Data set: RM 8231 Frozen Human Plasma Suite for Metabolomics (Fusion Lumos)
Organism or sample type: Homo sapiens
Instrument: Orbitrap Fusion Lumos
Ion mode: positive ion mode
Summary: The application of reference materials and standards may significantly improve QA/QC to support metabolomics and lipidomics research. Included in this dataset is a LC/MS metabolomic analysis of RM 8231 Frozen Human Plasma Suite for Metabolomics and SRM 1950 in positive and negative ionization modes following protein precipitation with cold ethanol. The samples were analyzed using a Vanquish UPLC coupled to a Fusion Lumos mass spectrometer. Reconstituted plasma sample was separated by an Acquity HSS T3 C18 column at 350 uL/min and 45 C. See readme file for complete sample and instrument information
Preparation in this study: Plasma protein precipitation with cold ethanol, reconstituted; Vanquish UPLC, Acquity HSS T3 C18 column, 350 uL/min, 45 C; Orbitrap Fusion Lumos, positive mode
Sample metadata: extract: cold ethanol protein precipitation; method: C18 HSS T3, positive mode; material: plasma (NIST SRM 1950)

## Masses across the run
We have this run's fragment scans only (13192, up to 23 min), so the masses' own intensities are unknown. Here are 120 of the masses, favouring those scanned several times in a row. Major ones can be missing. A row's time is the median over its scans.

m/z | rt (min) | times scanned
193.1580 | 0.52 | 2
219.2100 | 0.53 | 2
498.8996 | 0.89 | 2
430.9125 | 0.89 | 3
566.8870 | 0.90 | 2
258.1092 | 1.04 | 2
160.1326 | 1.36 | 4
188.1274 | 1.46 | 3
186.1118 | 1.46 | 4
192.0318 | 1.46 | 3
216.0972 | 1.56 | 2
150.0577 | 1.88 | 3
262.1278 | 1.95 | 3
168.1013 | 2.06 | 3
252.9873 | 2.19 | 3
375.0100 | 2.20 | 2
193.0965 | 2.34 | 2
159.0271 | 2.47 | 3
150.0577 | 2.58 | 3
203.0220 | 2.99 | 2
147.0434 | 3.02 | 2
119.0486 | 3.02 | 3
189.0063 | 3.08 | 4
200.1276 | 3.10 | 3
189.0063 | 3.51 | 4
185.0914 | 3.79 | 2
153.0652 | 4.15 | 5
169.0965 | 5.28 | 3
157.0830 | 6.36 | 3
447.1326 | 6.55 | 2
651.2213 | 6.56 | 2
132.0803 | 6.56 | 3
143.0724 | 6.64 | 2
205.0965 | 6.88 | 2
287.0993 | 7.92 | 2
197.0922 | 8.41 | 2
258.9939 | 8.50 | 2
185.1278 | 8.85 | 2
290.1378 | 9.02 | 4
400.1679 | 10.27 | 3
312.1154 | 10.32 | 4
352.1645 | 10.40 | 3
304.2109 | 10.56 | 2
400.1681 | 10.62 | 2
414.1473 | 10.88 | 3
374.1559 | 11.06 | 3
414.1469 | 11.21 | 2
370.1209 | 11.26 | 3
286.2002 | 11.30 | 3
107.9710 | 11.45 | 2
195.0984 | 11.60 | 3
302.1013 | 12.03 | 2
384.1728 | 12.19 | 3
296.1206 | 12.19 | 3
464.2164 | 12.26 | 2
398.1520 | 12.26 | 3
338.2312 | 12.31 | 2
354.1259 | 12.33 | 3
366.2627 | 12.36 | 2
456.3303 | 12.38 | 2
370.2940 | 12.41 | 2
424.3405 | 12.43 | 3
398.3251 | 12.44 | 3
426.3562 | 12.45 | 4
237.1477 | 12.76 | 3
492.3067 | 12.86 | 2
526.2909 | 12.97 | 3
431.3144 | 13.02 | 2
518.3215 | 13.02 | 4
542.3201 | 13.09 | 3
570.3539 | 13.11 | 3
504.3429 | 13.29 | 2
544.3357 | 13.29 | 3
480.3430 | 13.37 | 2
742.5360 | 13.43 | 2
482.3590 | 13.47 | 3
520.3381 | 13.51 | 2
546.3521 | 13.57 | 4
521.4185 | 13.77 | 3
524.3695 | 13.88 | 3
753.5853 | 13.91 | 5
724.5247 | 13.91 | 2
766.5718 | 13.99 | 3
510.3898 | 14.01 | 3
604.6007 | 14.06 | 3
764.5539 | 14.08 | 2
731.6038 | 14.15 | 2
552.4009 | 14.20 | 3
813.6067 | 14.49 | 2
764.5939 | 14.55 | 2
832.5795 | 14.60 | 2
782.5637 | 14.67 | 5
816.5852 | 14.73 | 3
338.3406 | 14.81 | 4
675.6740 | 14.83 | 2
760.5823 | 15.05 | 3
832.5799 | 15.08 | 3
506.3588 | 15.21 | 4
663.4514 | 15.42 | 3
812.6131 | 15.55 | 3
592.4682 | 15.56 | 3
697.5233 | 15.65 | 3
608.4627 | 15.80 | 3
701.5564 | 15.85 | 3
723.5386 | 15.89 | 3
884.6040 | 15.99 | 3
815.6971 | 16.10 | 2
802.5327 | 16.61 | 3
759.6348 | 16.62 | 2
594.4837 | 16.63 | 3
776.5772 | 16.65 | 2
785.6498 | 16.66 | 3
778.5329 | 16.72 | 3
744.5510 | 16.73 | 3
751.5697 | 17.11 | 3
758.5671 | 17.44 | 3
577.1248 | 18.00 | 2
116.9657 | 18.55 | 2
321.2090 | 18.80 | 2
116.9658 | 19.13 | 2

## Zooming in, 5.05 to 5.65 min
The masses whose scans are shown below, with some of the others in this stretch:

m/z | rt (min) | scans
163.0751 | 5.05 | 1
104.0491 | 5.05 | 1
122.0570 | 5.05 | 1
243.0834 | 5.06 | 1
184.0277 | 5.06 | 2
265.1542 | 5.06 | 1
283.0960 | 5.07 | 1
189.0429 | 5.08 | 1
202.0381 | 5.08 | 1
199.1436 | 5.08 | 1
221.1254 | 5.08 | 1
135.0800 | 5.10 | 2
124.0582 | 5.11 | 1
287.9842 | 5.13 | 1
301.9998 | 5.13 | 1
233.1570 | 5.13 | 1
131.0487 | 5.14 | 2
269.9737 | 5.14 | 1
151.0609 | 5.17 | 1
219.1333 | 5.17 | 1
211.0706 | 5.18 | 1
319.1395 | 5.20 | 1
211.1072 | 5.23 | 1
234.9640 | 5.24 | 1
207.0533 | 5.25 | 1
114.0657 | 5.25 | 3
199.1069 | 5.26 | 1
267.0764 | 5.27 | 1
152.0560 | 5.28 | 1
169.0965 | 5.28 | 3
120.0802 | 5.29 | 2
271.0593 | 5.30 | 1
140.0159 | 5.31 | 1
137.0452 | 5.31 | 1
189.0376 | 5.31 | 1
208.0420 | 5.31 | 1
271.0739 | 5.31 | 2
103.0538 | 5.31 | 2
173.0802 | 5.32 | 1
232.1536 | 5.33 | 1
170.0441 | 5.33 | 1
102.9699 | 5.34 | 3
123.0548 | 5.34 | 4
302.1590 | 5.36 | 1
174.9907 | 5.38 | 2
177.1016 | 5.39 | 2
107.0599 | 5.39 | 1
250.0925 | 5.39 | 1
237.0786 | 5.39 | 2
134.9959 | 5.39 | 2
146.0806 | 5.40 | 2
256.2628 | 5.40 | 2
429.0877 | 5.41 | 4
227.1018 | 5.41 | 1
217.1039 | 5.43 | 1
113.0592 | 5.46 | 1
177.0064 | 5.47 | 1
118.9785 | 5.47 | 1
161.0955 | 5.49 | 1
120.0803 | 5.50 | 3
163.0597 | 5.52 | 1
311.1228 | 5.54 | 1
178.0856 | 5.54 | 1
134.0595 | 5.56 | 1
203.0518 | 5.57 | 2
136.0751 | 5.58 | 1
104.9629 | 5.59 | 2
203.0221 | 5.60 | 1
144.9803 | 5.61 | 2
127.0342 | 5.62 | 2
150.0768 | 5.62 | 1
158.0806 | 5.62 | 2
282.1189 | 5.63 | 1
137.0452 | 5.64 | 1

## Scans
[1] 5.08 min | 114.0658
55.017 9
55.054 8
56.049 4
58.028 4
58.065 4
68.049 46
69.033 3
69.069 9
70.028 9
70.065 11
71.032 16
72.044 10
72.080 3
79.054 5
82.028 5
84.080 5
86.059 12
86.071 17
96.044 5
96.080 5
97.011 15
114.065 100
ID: Ion C4H8N3O+, likely [M+H]+ of C4H7N3O; structure open.

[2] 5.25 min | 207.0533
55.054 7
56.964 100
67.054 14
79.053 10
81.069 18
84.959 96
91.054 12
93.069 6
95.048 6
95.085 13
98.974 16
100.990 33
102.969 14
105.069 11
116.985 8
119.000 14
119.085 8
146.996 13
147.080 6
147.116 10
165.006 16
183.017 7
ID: Probably not a sample metabolite as such: calcium adduct ion, CaC6H15O5+. Estimated probability 0.64.

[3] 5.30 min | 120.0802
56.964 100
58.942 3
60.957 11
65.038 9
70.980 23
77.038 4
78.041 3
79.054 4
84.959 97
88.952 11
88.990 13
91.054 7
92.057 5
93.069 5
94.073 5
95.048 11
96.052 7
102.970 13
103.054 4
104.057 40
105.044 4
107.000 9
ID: Ion formula C8H10N+; adduct and structure open. This scan alone may not settle the call. Much of the strong signal is not assigned to this ion.

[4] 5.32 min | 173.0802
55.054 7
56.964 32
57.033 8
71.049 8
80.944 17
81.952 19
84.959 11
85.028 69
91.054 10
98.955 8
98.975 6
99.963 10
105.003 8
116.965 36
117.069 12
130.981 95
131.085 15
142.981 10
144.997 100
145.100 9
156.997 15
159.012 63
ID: Tentative composition C8H13O4+. The call may need more than this one scan. Much of the strong signal is not assigned to this ion.

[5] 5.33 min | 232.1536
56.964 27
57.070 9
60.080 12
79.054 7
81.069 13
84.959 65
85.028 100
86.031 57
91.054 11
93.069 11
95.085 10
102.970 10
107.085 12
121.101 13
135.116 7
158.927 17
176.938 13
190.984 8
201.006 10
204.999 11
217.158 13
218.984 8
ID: Ion formula C11H22NO4+; adduct and structure open. Much of the strong signal is not assigned to this ion.

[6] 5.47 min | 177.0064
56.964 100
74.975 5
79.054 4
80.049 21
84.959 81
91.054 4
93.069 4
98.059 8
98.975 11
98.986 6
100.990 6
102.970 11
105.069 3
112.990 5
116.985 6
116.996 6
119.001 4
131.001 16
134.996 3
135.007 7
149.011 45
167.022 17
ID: Probably not a sample metabolite as such: calcium adduct ion, CaC4H9O5+. Estimated probability 0.90.

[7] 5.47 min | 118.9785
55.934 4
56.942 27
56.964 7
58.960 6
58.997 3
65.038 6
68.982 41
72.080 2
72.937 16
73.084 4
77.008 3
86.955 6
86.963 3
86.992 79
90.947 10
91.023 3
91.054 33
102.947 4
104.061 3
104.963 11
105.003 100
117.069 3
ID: Probably not a sample metabolite as such: iron adduct ion, FeC2H7O2+. This scan alone may not settle the call. Estimated probability 0.95.

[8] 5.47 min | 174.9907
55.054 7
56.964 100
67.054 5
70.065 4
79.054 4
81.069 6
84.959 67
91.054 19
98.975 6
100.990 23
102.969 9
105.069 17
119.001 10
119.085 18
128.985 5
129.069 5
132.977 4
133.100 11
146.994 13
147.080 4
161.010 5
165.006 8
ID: Neutral losses: CO to 146.994, C2H2O3 to 100.990.

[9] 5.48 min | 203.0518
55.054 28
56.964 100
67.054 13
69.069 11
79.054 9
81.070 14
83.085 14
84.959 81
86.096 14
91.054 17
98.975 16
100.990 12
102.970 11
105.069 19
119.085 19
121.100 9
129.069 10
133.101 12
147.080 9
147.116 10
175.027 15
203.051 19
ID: Low-mass fragments fit 129.069 C10H9+, 105.069 C8H9+, 91.054 C7H7+, 79.054 C6H7+.

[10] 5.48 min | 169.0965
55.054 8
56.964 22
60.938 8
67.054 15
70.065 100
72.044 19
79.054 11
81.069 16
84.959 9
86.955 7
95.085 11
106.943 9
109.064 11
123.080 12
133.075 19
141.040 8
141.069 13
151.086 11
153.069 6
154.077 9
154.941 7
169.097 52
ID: Ion C8H13N2O2+, likely [M+H]+ of C8H12N2O2; structure open. Estimated probability 0.88.
Assigned peaks:
m/z 55.054 C4H7+
m/z 67.054 C5H7+
m/z 70.065 C4H8N+ (C4H5NO2 lost)
m/z 72.044 C3H6NO+ (C5H7NO lost)
m/z 79.054 C6H7+ (C2H6N2O2 lost)
m/z 81.069 C6H9+ (C2H4N2O2 lost)
m/z 95.085 C7H11+ (CH2N2O2 lost)
m/z 109.064 C7H9O+ (CH4N2O lost)
m/z 133.075 C8H9N2+ (2 H2O lost)
m/z 151.086 C8H11N2O+ (H2O lost)
m/z 169.097 C8H13N2O2+ (precursor)
Possible structures for C8H12N2O2 [M+H]+ (probability):
Cyclo(-Ala-Pro), CC1N=C(O)C2CCCN2C1=O (0.49)
not listed (0.51)

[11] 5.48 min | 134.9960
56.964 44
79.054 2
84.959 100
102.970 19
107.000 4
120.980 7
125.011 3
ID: Probably not a sample metabolite as such: calcium adduct ion, CaC2H7O4+. Estimated probability 0.78.

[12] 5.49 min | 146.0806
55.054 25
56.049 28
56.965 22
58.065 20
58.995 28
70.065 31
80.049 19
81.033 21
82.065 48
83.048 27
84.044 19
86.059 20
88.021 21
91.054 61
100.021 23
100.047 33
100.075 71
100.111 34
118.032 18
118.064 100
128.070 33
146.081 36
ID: Tentative composition C6H12NO3+. Estimated probability 0.51.
Assigned peaks:
m/z 55.054 C4H7+ (C2H5NO3 lost)
m/z 56.049 C3H6N+ (C3H6O3 lost)
m/z 58.065 C3H8N+ (C3H4O3 lost)
m/z 70.065 C4H8N+ (C2H4O3 lost)
m/z 80.049 C5H6N+
m/z 81.033 C5H5O+
m/z 82.065 C5H8N+ (CH2O2 + H2O lost)
m/z 83.048 C5H7O+ (CH5NO2 lost)
m/z 84.044 C4H6NO+ (C2H6O2 lost)
m/z 86.059 C4H8NO+ (C2H4O2 lost)
m/z 100.075 C5H10NO+ (CH2O2 lost)
m/z 128.070 C6H10NO2+ (H2O lost)
m/z 146.081 C6H12NO3+ (precursor)

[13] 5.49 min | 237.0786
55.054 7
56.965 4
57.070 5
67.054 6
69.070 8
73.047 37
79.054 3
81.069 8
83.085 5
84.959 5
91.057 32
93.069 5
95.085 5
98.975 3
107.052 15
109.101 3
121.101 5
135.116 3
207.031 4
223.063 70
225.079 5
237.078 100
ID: Likely siloxane background ion. Estimated probability 0.95.

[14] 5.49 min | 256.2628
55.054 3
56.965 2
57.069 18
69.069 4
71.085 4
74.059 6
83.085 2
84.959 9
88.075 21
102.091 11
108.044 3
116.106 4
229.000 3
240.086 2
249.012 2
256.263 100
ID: [M+H]+ of C16H33NO; probably Palmitamide, CCCCCCCCCCCCCCCC(N)=O or a near isomer. Estimated probability 0.78.
Assigned peaks:
m/z 55.054 C4H7+
m/z 57.069 C4H9+
m/z 69.069 C5H9+
m/z 71.085 C5H11+
m/z 74.059 C3H8NO+
m/z 83.085 C6H11+
m/z 88.075 C4H10NO+
m/z 102.091 C5H12NO+
m/z 116.106 C6H14NO+
m/z 256.263 C16H34NO+ (precursor)
Possible structures for C16H33NO [M+H]+ (probability):
Palmitamide, CCCCCCCCCCCCCCCC(N)=O (0.45)
not listed (0.55)

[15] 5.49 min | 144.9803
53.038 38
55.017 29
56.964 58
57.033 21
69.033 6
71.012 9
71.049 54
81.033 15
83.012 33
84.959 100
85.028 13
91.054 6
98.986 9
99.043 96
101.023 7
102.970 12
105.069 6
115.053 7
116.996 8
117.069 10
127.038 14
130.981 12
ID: Neutral losses: C2H2O to 102.970, C2H4O2 to 84.959. Low-mass fragments fit 83.012 C4H3O2+.

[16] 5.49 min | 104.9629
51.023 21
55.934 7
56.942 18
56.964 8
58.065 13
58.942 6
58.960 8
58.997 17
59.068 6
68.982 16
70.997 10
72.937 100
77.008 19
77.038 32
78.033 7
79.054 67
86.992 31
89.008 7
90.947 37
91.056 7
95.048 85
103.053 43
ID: Neutral losses: CH4O to 72.937.

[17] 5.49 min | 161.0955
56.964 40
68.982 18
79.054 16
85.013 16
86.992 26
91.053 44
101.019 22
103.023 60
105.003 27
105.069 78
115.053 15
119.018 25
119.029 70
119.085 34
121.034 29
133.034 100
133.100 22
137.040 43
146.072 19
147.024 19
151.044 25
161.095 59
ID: Ion formula C11H13O+; adduct and structure open. This scan alone may not settle the call. Much of the strong signal is not assigned to this ion.

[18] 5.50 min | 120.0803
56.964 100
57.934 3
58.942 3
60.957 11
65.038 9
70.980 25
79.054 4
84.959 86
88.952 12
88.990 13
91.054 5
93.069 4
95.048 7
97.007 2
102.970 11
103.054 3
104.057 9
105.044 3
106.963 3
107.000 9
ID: Ion formula C8H10N+; adduct and structure open. This scan alone may not settle the call. Much of the strong signal is not assigned to this ion.

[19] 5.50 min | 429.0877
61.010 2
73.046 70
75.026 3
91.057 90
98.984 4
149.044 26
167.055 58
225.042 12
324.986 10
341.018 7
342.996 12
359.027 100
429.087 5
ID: Likely siloxane background ion. Estimated probability 0.95.

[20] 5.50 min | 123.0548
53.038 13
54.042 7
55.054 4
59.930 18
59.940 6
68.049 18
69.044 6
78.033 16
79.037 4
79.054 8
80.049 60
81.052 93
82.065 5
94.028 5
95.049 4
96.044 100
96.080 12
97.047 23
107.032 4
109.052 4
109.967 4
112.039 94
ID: Ion C6H7N2O+, likely [M+H]+ of C6H6N2O; structure open. Much of the strong signal is not assigned to this ion.

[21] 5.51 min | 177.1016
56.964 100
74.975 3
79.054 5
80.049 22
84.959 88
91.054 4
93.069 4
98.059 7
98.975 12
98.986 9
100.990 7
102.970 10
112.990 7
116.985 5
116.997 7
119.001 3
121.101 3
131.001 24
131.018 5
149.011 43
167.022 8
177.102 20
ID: Ion formula C10H13N2O+; adduct and structure open. Much of the strong signal is not assigned to this ion.

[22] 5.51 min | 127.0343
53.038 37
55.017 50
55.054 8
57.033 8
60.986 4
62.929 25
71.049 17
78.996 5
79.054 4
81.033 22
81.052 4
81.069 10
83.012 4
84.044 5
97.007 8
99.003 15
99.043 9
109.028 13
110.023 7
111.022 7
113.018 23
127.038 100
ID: Neutral losses: C2H4 to 99.003. Low-mass fragments fit 71.049 C4H7O+, 57.033 C3H5O+, 55.054 C4H7+.

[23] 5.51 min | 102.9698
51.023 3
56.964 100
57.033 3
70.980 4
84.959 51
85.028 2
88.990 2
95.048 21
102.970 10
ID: Probably not a sample metabolite as such: calcium adduct ion, CaCH3O3+. Estimated probability 0.91.

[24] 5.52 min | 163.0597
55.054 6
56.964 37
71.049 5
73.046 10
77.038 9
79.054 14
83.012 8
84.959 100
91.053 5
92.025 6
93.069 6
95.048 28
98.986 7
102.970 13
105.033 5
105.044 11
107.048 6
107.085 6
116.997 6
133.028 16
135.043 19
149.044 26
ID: Tentative composition C6H11O5+. Much of the strong signal is not assigned to this ion.

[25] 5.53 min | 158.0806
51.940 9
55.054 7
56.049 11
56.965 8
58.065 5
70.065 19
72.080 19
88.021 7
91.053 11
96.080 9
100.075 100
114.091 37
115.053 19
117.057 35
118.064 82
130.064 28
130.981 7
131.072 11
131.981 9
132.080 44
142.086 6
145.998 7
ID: Ion formula C7H12NO3+; adduct and structure open. This scan alone may not settle the call. Much of the strong signal is not assigned to this ion.

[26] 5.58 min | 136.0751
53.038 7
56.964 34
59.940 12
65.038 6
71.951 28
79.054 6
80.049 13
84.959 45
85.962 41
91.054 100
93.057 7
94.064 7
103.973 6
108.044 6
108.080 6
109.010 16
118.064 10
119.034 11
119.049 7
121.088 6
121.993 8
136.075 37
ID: Ion formula C8H10NO+; adduct and structure open.

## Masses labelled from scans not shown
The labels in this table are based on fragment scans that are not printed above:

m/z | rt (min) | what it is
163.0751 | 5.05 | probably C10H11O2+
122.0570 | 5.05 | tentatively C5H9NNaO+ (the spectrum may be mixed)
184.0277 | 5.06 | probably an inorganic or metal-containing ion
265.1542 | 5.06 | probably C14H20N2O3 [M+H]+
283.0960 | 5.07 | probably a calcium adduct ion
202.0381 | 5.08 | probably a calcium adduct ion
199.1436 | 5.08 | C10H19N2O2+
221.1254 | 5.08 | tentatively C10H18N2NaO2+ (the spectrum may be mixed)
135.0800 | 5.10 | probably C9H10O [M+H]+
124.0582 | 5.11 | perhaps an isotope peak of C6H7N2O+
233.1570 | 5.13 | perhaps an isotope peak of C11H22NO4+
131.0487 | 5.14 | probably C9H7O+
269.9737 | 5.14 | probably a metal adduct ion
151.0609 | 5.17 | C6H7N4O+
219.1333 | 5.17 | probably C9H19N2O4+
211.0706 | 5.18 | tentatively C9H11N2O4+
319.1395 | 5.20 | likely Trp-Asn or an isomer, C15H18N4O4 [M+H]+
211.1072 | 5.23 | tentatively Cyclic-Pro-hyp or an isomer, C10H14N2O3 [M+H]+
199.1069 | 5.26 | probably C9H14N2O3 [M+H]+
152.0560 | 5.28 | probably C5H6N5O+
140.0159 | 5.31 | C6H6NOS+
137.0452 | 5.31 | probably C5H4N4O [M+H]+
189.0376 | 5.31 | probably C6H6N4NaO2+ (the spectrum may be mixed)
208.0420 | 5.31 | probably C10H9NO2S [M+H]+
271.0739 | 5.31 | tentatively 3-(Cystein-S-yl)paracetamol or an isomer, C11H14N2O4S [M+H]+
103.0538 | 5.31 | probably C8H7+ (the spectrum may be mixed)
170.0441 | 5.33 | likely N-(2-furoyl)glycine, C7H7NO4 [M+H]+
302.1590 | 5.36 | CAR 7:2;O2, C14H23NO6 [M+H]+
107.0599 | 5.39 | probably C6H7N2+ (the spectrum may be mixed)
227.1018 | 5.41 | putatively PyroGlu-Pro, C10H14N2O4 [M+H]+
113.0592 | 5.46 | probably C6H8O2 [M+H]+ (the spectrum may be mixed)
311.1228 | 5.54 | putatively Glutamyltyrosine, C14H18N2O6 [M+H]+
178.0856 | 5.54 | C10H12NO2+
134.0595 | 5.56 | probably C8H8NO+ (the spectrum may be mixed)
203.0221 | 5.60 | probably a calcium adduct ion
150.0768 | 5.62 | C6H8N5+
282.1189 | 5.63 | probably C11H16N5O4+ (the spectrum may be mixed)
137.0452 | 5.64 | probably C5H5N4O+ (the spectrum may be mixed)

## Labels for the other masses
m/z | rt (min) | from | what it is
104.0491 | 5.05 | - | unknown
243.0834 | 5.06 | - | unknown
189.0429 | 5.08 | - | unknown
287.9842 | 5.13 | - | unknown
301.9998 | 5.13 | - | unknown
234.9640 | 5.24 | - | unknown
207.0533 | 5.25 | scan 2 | probably a calcium adduct ion
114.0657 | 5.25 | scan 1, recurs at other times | probably C4H7N3O [M+H]+ (perhaps background, or a peak's tail)
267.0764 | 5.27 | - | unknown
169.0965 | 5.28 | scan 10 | probably C8H12N2O2 [M+H]+
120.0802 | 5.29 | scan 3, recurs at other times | probably C8H10N+ (the spectrum may be mixed) (perhaps background, or a peak's tail)
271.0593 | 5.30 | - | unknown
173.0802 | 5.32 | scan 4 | tentatively C8H13O4+ (the spectrum may be mixed)
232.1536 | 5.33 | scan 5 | probably C11H22NO4+ (the spectrum may be mixed)
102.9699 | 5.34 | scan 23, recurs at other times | probably a calcium adduct ion (perhaps background, or a peak's tail)
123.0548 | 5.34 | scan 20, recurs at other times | probably C6H6N2O [M+H]+ (the spectrum may be mixed) (perhaps background, or a peak's tail)
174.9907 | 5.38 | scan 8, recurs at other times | unknown (perhaps background, or a peak's tail)
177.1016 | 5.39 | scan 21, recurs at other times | probably C10H13N2O+ (the spectrum may be mixed) (perhaps background, or a peak's tail)
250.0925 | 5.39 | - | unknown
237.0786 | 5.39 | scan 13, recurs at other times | probably a siloxane background ion (perhaps background, or a peak's tail)
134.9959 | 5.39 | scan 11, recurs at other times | probably a calcium adduct ion (perhaps background, or a peak's tail)
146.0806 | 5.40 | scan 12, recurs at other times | tentatively C6H12NO3+ (perhaps background, or a peak's tail)
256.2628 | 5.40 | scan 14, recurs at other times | likely Palmitamide or an isomer, C16H33NO [M+H]+, usually a lab contaminant (perhaps background, or a peak's tail)
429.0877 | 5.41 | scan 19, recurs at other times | probably a siloxane background ion (perhaps background, or a peak's tail)
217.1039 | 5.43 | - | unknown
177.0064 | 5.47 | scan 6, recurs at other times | probably a calcium adduct ion (perhaps background, or a peak's tail)
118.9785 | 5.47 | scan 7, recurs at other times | probably an iron adduct ion (perhaps background, or a peak's tail)
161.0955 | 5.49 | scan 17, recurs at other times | probably C11H13O+ (the spectrum may be mixed) (perhaps background, or a peak's tail)
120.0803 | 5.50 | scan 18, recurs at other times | probably C8H10N+ (the spectrum may be mixed) (perhaps background, or a peak's tail)
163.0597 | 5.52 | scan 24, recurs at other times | tentatively C6H11O5+ (the spectrum may be mixed) (perhaps background, or a peak's tail)
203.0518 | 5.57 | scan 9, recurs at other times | unknown (perhaps background, or a peak's tail)
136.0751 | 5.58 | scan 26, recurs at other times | probably C8H10NO+ (perhaps background, or a peak's tail)
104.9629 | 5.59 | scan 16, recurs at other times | unknown (perhaps background, or a peak's tail)
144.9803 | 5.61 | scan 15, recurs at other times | unknown (perhaps background, or a peak's tail)
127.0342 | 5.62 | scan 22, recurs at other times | unknown (perhaps background, or a peak's tail)
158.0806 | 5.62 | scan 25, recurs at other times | probably C7H12NO3+ (the spectrum may be mixed) (perhaps background, or a peak's tail)